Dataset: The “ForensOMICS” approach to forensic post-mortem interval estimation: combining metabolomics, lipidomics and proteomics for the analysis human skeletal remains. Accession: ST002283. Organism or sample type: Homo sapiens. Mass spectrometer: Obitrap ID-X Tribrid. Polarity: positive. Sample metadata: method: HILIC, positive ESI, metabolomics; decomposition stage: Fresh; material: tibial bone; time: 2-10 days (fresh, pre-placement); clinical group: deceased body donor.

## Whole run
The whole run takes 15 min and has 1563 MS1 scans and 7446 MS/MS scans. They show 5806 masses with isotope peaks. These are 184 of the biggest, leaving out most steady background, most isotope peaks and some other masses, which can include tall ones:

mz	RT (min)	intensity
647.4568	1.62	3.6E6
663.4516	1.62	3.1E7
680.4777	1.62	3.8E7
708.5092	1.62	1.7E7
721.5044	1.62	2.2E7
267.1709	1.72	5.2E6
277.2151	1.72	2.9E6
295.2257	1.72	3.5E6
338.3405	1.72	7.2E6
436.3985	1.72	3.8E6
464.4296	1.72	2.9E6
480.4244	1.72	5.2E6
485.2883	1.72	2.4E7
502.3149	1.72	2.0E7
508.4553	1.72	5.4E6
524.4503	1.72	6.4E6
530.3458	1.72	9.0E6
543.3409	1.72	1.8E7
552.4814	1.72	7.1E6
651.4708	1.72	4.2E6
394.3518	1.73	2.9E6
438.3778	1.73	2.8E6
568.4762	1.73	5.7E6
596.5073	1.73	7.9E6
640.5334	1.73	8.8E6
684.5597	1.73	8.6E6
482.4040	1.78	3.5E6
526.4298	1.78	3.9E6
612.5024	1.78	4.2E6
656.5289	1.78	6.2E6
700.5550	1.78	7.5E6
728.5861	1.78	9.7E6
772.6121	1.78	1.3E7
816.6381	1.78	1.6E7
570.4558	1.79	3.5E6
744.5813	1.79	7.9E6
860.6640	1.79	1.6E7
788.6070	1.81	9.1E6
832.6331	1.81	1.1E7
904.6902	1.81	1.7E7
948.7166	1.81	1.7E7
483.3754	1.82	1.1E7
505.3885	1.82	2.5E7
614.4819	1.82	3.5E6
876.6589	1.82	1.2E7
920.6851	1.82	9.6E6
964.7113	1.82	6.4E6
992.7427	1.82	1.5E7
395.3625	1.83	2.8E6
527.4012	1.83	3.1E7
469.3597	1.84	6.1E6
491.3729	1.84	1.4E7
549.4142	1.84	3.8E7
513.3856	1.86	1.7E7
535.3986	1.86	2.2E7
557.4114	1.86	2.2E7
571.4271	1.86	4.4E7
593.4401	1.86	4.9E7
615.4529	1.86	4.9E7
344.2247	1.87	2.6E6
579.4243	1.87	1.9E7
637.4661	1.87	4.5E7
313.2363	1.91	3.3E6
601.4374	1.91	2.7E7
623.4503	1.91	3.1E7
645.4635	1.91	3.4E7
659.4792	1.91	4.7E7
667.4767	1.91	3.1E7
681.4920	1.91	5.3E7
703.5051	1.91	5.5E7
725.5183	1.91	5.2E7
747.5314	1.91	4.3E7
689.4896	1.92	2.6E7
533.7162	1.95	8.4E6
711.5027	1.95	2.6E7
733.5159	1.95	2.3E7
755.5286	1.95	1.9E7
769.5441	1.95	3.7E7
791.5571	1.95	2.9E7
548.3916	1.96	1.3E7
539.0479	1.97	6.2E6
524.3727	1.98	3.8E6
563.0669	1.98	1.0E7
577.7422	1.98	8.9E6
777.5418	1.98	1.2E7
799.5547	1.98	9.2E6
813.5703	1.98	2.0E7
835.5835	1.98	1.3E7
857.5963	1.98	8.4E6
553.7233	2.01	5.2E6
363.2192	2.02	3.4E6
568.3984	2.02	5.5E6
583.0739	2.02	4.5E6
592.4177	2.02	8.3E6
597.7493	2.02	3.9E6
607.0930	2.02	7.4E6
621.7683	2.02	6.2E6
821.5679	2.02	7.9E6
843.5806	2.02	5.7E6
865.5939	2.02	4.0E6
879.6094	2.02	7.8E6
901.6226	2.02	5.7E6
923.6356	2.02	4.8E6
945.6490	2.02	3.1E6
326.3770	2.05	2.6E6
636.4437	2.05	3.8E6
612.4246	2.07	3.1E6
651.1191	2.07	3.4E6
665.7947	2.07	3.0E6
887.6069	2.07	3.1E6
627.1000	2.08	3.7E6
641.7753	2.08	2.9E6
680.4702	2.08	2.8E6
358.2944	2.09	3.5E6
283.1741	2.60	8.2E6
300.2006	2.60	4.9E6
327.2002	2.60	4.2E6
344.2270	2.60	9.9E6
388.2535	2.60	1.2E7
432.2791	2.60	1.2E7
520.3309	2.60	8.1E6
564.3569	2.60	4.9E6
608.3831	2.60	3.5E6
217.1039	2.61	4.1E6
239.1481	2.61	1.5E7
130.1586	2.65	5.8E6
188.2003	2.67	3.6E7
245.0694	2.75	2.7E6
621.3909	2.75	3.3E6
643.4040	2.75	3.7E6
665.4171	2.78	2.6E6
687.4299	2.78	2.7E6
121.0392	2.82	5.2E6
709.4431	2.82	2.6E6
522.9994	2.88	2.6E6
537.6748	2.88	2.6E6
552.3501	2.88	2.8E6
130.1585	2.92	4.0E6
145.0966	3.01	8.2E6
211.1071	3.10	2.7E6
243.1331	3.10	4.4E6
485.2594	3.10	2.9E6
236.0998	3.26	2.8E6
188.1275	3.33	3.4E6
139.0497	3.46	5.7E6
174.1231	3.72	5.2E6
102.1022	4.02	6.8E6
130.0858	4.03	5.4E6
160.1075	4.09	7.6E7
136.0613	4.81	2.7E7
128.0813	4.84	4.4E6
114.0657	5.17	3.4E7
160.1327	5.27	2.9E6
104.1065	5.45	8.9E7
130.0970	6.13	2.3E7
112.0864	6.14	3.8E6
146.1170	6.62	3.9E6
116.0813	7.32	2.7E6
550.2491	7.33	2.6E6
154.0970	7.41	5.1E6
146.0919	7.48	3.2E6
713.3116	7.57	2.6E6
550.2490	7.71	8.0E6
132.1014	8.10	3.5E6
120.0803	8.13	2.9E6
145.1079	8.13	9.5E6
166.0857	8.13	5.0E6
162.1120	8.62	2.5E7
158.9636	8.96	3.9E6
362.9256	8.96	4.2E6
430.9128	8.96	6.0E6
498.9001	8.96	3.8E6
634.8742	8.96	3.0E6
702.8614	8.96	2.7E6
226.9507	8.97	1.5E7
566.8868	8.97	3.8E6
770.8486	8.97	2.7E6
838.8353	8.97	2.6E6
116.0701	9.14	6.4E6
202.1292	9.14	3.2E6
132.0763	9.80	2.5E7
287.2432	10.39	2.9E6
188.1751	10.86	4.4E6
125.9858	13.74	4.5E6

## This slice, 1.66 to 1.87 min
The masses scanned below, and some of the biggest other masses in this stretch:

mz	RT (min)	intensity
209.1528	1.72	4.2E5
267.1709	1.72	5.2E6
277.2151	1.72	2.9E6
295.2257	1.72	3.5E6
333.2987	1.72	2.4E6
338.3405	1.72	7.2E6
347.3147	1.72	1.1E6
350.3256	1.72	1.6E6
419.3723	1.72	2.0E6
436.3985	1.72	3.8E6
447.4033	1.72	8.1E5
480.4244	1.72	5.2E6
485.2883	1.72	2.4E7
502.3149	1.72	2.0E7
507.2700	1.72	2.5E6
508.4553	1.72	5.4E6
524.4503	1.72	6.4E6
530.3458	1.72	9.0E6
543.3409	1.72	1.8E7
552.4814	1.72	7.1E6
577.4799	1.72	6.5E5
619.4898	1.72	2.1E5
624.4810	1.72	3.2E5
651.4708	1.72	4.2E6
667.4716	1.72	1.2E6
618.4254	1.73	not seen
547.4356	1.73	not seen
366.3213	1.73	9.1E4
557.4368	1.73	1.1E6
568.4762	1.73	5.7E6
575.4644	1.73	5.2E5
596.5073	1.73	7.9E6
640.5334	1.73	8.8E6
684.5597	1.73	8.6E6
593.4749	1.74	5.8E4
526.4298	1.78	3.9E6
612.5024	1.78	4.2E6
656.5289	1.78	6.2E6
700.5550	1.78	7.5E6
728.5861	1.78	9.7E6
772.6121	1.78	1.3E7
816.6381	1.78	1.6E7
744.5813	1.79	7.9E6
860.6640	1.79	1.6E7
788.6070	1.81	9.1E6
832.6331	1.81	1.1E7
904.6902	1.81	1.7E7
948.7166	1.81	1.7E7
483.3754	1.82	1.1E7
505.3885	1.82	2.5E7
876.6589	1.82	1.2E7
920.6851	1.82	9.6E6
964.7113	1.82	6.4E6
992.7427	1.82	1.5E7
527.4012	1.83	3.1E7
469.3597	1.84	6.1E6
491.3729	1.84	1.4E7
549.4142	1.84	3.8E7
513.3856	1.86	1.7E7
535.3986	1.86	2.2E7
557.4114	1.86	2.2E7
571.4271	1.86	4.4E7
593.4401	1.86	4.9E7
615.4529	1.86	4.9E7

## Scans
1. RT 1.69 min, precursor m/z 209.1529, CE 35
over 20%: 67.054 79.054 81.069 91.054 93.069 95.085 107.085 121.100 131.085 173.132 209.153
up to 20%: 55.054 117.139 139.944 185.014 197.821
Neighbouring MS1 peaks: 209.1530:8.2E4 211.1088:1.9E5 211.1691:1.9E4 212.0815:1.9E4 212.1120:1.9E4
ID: Composition C13H21O2+; not identified further. Estimated probability 1.00.
Peak formulas, by exact mass: 209.153 = C13H21O2+ precursor | 173.132 = C13H17+ (2 H2O lost) | 131.085 = C10H11+ | 121.100 = C9H13+ (C4H8O2 lost) | 107.085 = C8H11+ | 95.085 = C7H11+ | 93.069 = C7H9+ | 91.054 = C7H7+ | 81.069 = C6H9+ | 79.054 = C6H7+ | 67.054 = C5H7+ | 55.054 = C4H7+

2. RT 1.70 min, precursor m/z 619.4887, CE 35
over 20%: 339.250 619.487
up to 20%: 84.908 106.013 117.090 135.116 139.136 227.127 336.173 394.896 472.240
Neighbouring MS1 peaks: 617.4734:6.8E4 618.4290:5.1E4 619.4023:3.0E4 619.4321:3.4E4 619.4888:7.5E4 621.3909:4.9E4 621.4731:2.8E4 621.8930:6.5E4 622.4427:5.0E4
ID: Best ion formula, uncertain: C36H68NaO6+. Estimated probability 0.51.
Peak formulas, by exact mass: 619.487 = C36H68NaO6+ precursor | 339.250 = C18H36NaO4+ | 227.127 = C12H19O4+ | 135.116 = C10H15+ | 117.090 = C6H13O2+

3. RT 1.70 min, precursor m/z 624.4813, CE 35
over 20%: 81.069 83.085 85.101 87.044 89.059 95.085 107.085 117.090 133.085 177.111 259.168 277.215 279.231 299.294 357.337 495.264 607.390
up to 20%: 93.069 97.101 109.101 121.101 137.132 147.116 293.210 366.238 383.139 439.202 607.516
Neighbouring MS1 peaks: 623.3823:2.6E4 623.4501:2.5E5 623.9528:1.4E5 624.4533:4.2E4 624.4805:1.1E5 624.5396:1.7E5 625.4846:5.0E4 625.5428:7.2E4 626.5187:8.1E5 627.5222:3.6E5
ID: Composition C36H66NO7+; not identified further. A better scan would help confirm this. Estimated probability 0.91. The spectrum may be mixed.
Peak formulas, by exact mass: 366.238 = C21H34O5+• | 357.337 = C25H43N+• | 299.294 = C19H39O2+ | 293.210 = C18H29O3+ | 279.231 = C18H31O2+ | 277.215 = C18H29O2+ | 259.168 = C17H23O2+ | 147.116 = C11H15+ | 137.132 = C10H17+ | 121.101 = C9H13+ | 117.090 = C6H13O2+ | 109.101 = C8H13+ | 107.085 = C8H11+ | 97.101 = C7H13+ | 95.085 = C7H11+ | 93.069 = C7H9+ | 87.044 = C4H7O2+ | 85.101 = C6H13+ | 83.085 = C6H11+ | 81.069 = C6H9+

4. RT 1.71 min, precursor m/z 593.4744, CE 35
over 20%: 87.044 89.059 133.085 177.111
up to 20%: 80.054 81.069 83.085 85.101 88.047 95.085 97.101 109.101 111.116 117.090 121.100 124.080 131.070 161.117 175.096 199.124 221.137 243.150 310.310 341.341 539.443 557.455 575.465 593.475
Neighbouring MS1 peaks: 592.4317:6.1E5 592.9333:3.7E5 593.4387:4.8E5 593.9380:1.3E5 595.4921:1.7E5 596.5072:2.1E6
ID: C36H65O6+; most likely C36H64O6 as [M+H]+. No structure assigned. A better scan would help confirm this. Estimated probability 0.71.
Peak formulas, by exact mass: 593.475 = C36H65O6+ precursor | 575.465 = C36H63O5+ (H2O lost) | 557.455 = C36H61O4+ (2 H2O lost) | 539.443 = C36H59O3+ (3 H2O lost) | 161.117 = C8H17O3+ | 131.070 = C6H11O3+ | 121.100 = C9H13+ | 117.090 = C6H13O2+ | 109.101 = C8H13+ | 97.101 = C7H13+ | 95.085 = C7H11+ | 87.044 = C4H7O2+ | 85.101 = C6H13+ | 83.085 = C6H11+ | 81.069 = C6H9+

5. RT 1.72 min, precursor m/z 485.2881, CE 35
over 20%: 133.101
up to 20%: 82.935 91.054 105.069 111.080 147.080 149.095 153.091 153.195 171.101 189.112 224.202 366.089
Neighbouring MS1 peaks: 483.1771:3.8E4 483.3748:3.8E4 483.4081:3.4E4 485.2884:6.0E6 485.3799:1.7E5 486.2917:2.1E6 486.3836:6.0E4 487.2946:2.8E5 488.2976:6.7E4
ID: [M+H]+ of C29H40O6; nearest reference c1cc(C2OC(CCC)C3OC(c4ccc(CCC)cc4)OC(C(O)CO)C3O2)ccc1CCC, or a close isomer. (Benzenoids / Benzene and substituted derivatives).
Peak formulas, by exact mass: 153.091 = C9H13O2+ | 149.095 = C10H13O+ | 147.080 = C10H11O+ | 133.101 = C10H13+ | 111.080 = C7H11O+ | 105.069 = C8H9+ | 91.054 = C7H7+

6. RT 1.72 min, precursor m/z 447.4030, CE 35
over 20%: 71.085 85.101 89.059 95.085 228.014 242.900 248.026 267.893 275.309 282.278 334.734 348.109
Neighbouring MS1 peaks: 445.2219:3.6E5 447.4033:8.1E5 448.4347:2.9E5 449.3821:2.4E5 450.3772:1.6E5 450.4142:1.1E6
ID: Best ion formula, uncertain: C26H55O5+.

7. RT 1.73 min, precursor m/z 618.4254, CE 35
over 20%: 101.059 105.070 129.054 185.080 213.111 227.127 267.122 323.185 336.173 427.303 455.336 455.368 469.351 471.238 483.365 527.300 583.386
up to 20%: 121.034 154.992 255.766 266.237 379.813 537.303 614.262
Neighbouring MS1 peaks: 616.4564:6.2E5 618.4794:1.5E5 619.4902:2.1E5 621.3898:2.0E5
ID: Losses from the precursor: H2O + NH3 to 583.386.

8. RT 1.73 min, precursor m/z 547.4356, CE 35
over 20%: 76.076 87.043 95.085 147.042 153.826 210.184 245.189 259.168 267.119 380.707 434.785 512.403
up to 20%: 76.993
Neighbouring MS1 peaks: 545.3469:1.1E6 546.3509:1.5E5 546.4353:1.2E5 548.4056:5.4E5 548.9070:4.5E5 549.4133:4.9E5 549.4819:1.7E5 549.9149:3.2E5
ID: Unknown.

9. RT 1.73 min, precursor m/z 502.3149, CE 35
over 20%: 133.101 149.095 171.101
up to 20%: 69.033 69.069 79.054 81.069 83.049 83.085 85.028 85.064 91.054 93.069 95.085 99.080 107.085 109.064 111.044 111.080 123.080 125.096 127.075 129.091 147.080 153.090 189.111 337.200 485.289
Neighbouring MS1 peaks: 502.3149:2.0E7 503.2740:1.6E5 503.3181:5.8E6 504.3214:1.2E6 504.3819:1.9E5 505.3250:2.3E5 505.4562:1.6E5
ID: Comes out with scan 5, and together they fit one molecule, C29H40O6, as [M+H]+ there and [M+NH4]+ here. Level 3: C29H40O6 | [M+NH4]+ | CCCc1ccc(C2OC(C(O)CO)C3OC(c4ccc(CCC)cc4)OC(CCC)C3O2)cc1 or isomer. Belongs to Benzenoids / Benzene and substituted derivatives.
Peak formulas, by exact mass: 485.289 = C29H41O6+ (NH3 lost) | 189.111 = C9H17O4+ | 171.101 = C9H15O3+ | 153.090 = C9H13O2+ | 149.095 = C10H13O+ | 147.080 = C10H11O+ | 133.101 = C10H13+ | 109.064 = C7H9O+ | 91.054 = C7H7+ | 85.064 = C5H9O+ | 79.054 = C6H7+

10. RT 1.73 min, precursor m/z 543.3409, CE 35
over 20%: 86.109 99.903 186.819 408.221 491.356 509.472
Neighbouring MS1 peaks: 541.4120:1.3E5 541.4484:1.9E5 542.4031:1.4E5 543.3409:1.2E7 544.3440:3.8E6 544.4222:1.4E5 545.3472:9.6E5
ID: Composition C31H47N2O6+; not identified further. Another ion of the same compound would help confirm this. Some main peaks are unassigned, so the spectrum may be mixed.

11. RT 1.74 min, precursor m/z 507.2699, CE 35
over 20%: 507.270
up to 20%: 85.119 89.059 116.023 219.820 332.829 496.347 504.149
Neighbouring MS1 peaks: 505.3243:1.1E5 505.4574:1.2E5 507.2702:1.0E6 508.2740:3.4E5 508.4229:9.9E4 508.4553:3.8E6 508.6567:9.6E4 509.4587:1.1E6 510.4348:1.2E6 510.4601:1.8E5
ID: Elutes with scan 5, and together they fit one molecule, C29H40O6, as [M+H]+ there and [M+Na]+ here. That would make the ion C29H40NaO6+.

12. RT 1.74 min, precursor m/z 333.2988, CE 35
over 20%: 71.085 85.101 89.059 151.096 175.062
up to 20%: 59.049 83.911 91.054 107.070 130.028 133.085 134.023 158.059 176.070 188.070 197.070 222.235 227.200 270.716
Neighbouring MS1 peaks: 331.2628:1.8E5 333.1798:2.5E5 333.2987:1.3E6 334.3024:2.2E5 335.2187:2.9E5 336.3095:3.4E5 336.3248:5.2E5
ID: Tentatively 2-[2-(2-tridecoxyethoxy)ethoxy]ethanol, CCCCCCCCCCCCCOCCOCCOCCO or a related isomer (C19H40O4, [M+H]+). Estimated probability 0.58. Likely class: Organooxygen compounds.
Peak formulas, by exact mass: 151.096 = C6H15O4+ | 107.070 = C4H11O3+ | 85.101 = C6H13+ | 71.085 = C5H11+ | 59.049 = C3H7O+

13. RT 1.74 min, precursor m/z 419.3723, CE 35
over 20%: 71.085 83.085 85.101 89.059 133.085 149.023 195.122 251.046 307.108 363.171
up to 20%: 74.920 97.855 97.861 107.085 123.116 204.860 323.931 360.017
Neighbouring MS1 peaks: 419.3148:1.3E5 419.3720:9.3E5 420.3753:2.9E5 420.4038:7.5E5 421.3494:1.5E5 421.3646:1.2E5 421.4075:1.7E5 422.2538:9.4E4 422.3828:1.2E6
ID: Best ion formula, uncertain: C24H51O5+. This spectrum alone may not be enough to confirm it.

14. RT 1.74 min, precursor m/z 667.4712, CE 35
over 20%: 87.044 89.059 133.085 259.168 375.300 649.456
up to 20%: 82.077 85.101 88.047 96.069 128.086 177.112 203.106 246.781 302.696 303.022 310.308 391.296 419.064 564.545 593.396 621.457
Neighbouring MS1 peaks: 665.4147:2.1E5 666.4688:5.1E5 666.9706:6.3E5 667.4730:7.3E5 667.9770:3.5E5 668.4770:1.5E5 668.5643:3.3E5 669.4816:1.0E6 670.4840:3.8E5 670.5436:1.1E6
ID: Likely multiply charged ion. Another ion of the same compound would help confirm this. Estimated probability 0.90. The spectrum may be mixed.

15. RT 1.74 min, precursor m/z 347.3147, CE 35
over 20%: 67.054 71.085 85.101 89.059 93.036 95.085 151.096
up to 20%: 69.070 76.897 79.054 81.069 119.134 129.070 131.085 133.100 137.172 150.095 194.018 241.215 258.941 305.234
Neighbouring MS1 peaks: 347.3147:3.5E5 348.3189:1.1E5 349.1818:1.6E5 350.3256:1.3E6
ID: Tentatively 2-[2-(2-tetradecoxyethoxy)ethoxy]ethanol, CCCCCCCCCCCCCCOCCOCCOCCO or a related isomer (C20H42O4, [M+H]+). Estimated probability 0.66.
Peak formulas, by exact mass: 151.096 = C6H15O4+ | 133.100 = C10H13+ | 95.085 = C7H11+ | 85.101 = C6H13+ | 81.069 = C6H9+ | 79.054 = C6H7+ | 71.085 = C5H11+ | 69.070 = C5H9+ | 67.054 = C5H7+

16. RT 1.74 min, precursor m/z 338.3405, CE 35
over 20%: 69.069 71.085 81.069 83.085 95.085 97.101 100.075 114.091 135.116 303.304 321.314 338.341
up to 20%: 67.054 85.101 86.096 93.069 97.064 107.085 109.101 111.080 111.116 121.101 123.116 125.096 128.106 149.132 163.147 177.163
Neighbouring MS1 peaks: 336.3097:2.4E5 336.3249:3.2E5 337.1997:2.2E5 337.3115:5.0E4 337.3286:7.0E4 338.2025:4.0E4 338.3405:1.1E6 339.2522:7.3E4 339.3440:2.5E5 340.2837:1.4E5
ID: Level 3: C22H43NO | [M+H]+ | FA 22:1 amide or isomer. Compound class: fatty acid amide.
Peak formulas, by exact mass: 338.341 = C22H44NO+ precursor | 321.314 = C22H41O+ (NH3 lost) | 303.304 = C22H39+ (H2O + NH3 lost) | 177.163 = C13H21+ | 163.147 = C12H19+ | 149.132 = C11H17+ | 135.116 = C10H15+ | 128.106 = C7H14NO+ | 125.096 = C8H13O+ | 123.116 = C9H15+ | 121.101 = C9H13+ | 114.091 = C6H12NO+ | 111.116 = C8H15+ | 111.080 = C7H11O+ | 109.101 = C8H13+ | 107.085 = C8H11+ | 100.075 = C5H10NO+ | 97.101 = C7H13+ | 97.064 = C6H9O+ | 95.085 = C7H11+ | 93.069 = C7H9+ | 85.101 = C6H13+ | 83.085 = C6H11+ | 81.069 = C6H9+ | 71.085 = C5H11+ | 69.069 = C5H9+ | 67.054 = C5H7+

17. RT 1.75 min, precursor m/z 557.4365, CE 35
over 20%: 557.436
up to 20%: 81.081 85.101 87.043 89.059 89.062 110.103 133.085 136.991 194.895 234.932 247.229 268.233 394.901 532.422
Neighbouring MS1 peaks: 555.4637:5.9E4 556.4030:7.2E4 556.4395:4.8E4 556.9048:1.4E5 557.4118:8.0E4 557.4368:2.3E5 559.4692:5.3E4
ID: No annotation.

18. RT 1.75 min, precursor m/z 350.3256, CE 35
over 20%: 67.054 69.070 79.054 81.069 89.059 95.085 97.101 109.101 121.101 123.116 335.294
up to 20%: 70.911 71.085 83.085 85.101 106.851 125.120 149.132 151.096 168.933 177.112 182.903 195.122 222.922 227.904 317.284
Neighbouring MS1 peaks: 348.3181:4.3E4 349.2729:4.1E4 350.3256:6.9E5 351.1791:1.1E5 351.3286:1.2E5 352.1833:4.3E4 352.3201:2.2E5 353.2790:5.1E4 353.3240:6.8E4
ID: Appears at about the same time as scan 12, and the two masses fit one molecule, C19H40O4, as [M+H]+ there and [M+NH4]+ here. The ion is then C19H44NO4+.
Peak formulas, by exact mass: 151.096 = C6H15O4+ | 149.132 = C11H17+ | 123.116 = C9H15+ | 121.101 = C9H13+ | 109.101 = C8H13+ | 97.101 = C7H13+ | 95.085 = C7H11+ | 85.101 = C6H13+ | 83.085 = C6H11+ | 81.069 = C6H9+ | 79.054 = C6H7+ | 71.085 = C5H11+ | 69.070 = C5H9+ | 67.054 = C5H7+

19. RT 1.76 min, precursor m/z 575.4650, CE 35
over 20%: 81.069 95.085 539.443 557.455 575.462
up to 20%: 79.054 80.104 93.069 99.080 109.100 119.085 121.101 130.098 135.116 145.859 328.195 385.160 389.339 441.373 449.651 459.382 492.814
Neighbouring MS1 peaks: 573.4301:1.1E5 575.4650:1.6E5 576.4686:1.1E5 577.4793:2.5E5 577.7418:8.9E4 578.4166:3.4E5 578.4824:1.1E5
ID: Best ion formula, uncertain: C36H63O5+. Estimated probability 0.86.
Peak formulas, by exact mass: 575.462 = C36H63O5+ precursor | 557.455 = C36H61O4+ (H2O lost) | 539.443 = C36H59O3+ (2 H2O lost) | 459.382 = C30H51O3+ | 389.339 = C26H45O2+ | 135.116 = C10H15+ | 121.101 = C9H13+ | 119.085 = C9H11+ | 109.100 = C8H13+ | 99.080 = C6H11O+ | 95.085 = C7H11+ | 93.069 = C7H9+ | 81.069 = C6H9+ | 79.054 = C6H7+

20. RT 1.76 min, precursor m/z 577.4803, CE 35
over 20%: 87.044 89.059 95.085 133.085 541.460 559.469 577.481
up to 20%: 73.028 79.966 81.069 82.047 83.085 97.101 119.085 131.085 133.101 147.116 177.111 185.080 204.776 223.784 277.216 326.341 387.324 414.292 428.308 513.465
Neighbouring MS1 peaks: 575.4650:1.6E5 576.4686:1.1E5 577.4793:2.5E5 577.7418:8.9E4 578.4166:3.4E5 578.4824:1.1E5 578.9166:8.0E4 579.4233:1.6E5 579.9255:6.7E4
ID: Best ion formula, uncertain: C36H65O5+. A better scan would help confirm this. Estimated probability 0.81.
Peak formulas, by exact mass: 577.481 = C36H65O5+ precursor | 559.469 = C36H63O4+ (H2O lost) | 541.460 = C36H61O3+ (2 H2O lost) | 513.465 = C35H61O2+ (CH2O2 + H2O lost) | 387.324 = C26H43O2+ | 277.216 = C18H29O2+ | 185.080 = C9H13O4+ | 147.116 = C11H15+ | 133.101 = C10H13+ | 131.085 = C10H11+ | 119.085 = C9H11+ | 97.101 = C7H13+ | 95.085 = C7H11+ | 87.044 = C4H7O2+ | 83.085 = C6H11+ | 81.069 = C6H9+ | 73.028 = C3H5O2+

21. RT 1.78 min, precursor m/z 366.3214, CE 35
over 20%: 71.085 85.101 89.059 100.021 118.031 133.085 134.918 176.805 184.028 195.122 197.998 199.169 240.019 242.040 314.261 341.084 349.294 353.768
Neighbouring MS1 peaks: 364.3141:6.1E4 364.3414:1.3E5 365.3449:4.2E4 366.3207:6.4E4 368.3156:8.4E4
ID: Best ion formula, uncertain: C19H44NO5+. A better scan would help confirm this. Estimated probability 0.83.
Peak formulas, by exact mass: 349.294 = C19H41O5+ (NH3 lost) | 199.169 = C12H23O2+ | 195.122 = C8H19O5+ | 85.101 = C6H13+ | 71.085 = C5H11+

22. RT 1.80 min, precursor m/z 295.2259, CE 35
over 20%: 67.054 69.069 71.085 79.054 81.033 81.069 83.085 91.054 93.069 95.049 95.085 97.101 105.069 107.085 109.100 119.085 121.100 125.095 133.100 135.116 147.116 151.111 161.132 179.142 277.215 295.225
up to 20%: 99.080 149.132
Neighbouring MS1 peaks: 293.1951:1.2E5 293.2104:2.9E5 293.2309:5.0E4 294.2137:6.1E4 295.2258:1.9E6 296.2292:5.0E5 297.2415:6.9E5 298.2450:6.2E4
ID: Composition C18H31O3+; not identified further. Estimated probability 1.00.
Peak formulas, by exact mass: 295.225 = C18H31O3+ precursor | 277.215 = C18H29O2+ (H2O lost) | 179.142 = C12H19O+ | 161.132 = C12H17+ | 151.111 = C10H15O+ | 149.132 = C11H17+ | 147.116 = C11H15+ | 135.116 = C10H15+ | 133.100 = C10H13+ | 125.095 = C8H13O+ | 121.100 = C9H13+ | 119.085 = C9H11+ | 109.100 = C8H13+ | 107.085 = C8H11+ | 105.069 = C8H9+ | 99.080 = C6H11O+ | 97.101 = C7H13+ | 95.085 = C7H11+ | 95.049 = C6H7O+ | 93.069 = C7H9+ | 91.054 = C7H7+ | 83.085 = C6H11+ | 81.069 = C6H9+ | 81.033 = C5H5O+ | 79.054 = C6H7+ | 71.085 = C5H11+ | 69.069 = C5H9+ | 67.054 = C5H7+

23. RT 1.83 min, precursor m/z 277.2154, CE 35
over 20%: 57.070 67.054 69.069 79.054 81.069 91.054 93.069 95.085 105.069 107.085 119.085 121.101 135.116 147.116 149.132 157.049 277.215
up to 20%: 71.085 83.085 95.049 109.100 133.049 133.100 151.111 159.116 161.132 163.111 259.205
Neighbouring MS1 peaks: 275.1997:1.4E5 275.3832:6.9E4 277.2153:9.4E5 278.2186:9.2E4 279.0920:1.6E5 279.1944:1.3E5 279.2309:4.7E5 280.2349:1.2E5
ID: Appears at about the same time as scan 22, whose fragments include this mass, so it may be a piece broken off in the ion source. From this scan alone: Composition C18H29O2+; not identified further. Estimated probability 1.00.
Peak formulas, by exact mass: 277.215 = C18H29O2+ precursor | 259.205 = C18H27O+ (H2O lost) | 163.111 = C11H15O+ | 161.132 = C12H17+ | 159.116 = C12H15+ | 151.111 = C10H15O+ | 149.132 = C11H17+ | 147.116 = C11H15+ | 135.116 = C10H15+ | 133.100 = C10H13+ | 121.101 = C9H13+ | 119.085 = C9H11+ | 109.100 = C8H13+ | 107.085 = C8H11+ | 105.069 = C8H9+ | 95.085 = C7H11+ | 95.049 = C6H7O+ | 93.069 = C7H9+ | 91.054 = C7H7+ | 83.085 = C6H11+ | 81.069 = C6H9+ | 79.054 = C6H7+ | 71.085 = C5H11+ | 69.069 = C5H9+ | 67.054 = C5H7+ | 57.070 = C4H9+

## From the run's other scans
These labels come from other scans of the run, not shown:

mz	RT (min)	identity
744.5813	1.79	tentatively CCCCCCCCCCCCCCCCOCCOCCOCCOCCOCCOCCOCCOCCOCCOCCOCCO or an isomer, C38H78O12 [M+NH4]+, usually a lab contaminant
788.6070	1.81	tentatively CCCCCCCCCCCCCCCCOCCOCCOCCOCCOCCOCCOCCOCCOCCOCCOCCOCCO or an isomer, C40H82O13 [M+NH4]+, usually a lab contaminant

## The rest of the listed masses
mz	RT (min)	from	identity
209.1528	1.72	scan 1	C13H21O2+
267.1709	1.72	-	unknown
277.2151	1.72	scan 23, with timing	C18H29O2+, probably an in-source fragment of the molecule that gives 295.2257 (C18H31O3+)
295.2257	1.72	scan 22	C18H31O3+
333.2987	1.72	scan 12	tentatively 2-[2-(2-tridecoxyethoxy)ethoxy]ethanol or an isomer, C19H40O4 [M+H]+, usually a lab contaminant
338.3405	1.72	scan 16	tentatively FA 22:1 amide or an isomer, C22H43NO [M+H]+, usually a lab contaminant
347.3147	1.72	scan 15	tentatively 2-[2-(2-tetradecoxyethoxy)ethoxy]ethanol or an isomer, C20H42O4 [M+H]+, usually a lab contaminant
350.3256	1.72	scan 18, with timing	probably [M+NH4]+ of the molecule that gives 333.2987 (tentatively 2-[2-(2-tridecoxyethoxy)ethoxy]ethanol or an isomer), usually a lab contaminant
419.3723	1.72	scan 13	tentatively C24H51O5+
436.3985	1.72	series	likely a PEG-type polymer or detergent, in a series 44.026 Da apart in neutral mass
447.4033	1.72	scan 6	tentatively C26H55O5+
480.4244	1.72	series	likely a PEG-type polymer or detergent, in a series 44.026 Da apart in neutral mass
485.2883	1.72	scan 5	tentatively CCCc1ccc(C2OC(C(O)CO)C3OC(c4ccc(CCC)cc4)OC(CCC)C3O2)cc1 or an isomer, C29H40O6 [M+H]+
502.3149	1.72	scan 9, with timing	probably [M+NH4]+ of the molecule that gives 485.2883 (C29H40O6)
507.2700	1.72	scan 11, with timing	probably [M+Na]+ of the molecule that gives 485.2883 (C29H40O6)
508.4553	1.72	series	likely a PEG-type polymer or detergent, in a series 44.026 Da apart in neutral mass
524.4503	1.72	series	likely a PEG-type polymer or detergent, in a series 44.026 Da apart in neutral mass
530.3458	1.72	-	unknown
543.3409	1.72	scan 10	probably C31H47N2O6+ (the spectrum may be mixed)
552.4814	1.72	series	likely a PEG-type polymer or detergent, in a series 44.026 Da apart in neutral mass
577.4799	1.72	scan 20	tentatively C36H65O5+
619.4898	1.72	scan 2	tentatively C36H68NaO6+
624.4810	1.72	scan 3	probably C36H66NO7+ (the spectrum may be mixed)
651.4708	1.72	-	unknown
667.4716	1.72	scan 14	probably a multiply charged ion
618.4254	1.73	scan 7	unknown
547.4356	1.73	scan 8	unknown
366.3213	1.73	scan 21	tentatively C19H44NO5+
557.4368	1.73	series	likely a PEG-type polymer or detergent, in a series 44.026 Da apart in neutral mass
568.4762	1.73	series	likely a PEG-type polymer or detergent, in a series 44.026 Da apart in neutral mass
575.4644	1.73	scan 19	tentatively C36H63O5+
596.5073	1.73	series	likely a PEG-type polymer or detergent, in a series 44.026 Da apart in neutral mass
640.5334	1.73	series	likely a PEG-type polymer or detergent, in a series 44.026 Da apart in neutral mass
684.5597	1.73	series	likely a PEG-type polymer or detergent, in a series 44.026 Da apart in neutral mass
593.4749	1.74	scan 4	probably C36H64O6 [M+H]+
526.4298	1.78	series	likely a PEG-type polymer or detergent, in a series 44.026 Da apart in neutral mass
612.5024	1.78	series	likely a PEG-type polymer or detergent, in a series 44.026 Da apart in neutral mass
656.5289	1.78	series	likely a PEG-type polymer or detergent, in a series 44.026 Da apart in neutral mass
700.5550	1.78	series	likely a PEG-type polymer or detergent, in a series 44.026 Da apart in neutral mass
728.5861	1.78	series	likely a PEG-type polymer or detergent, in a series 44.026 Da apart in neutral mass
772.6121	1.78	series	likely a PEG-type polymer or detergent, in a series 44.026 Da apart in neutral mass
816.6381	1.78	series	likely a PEG-type polymer or detergent, in a series 44.026 Da apart in neutral mass
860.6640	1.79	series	likely a PEG-type polymer or detergent, in a series 44.026 Da apart in neutral mass
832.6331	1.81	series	likely a PEG-type polymer or detergent, in a series 44.026 Da apart in neutral mass
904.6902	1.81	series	likely a PEG-type polymer or detergent, in a series 44.026 Da apart in neutral mass
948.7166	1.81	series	likely a PEG-type polymer or detergent, in a series 44.026 Da apart in neutral mass
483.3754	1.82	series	likely a PEG-type polymer or detergent, in a series 44.026 Da apart in neutral mass
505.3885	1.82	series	likely a PEG-type polymer or detergent, in a series 44.026 Da apart in neutral mass
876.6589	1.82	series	likely a PEG-type polymer or detergent, in a series 44.026 Da apart in neutral mass
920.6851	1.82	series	likely a PEG-type polymer or detergent, in a series 44.026 Da apart in neutral mass
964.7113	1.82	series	likely a PEG-type polymer or detergent, in a series 44.026 Da apart in neutral mass
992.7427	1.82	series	likely a PEG-type polymer or detergent, in a series 44.026 Da apart in neutral mass
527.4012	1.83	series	likely a PEG-type polymer or detergent, in a series 44.026 Da apart in neutral mass
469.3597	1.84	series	likely a PEG-type polymer or detergent, in a series 44.026 Da apart in neutral mass
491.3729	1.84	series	likely a PEG-type polymer or detergent, in a series 44.026 Da apart in neutral mass
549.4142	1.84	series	likely a PEG-type polymer or detergent, in a series 44.026 Da apart in neutral mass
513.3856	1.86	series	likely a PEG-type polymer or detergent, in a series 44.026 Da apart in neutral mass
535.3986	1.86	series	likely a PEG-type polymer or detergent, in a series 44.026 Da apart in neutral mass
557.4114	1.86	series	likely a PEG-type polymer or detergent, in a series 44.026 Da apart in neutral mass
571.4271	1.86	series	likely a PEG-type polymer or detergent, in a series 44.026 Da apart in neutral mass
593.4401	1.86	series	likely a PEG-type polymer or detergent, in a series 44.026 Da apart in neutral mass
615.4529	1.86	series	likely a PEG-type polymer or detergent, in a series 44.026 Da apart in neutral mass

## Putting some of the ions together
- At 1.72 min, 3 masses probably come from one molecule, tentatively CCCc1ccc(C2OC(C(O)CO)C3OC(c4ccc(CCC)cc4)OC(CCC)C3O2)cc1 or an isomer (C29H40O6): 485.2883 [M+H]+, 507.2700 [M+Na]+ and 502.3149 [M+NH4]+.
- At 1.72 min, 2 masses probably come from one molecule, tentatively 2-[2-(2-tridecoxyethoxy)ethoxy]ethanol or an isomer (C19H40O4), usually a lab contaminant: 333.2987 [M+H]+ and 350.3256 [M+NH4]+.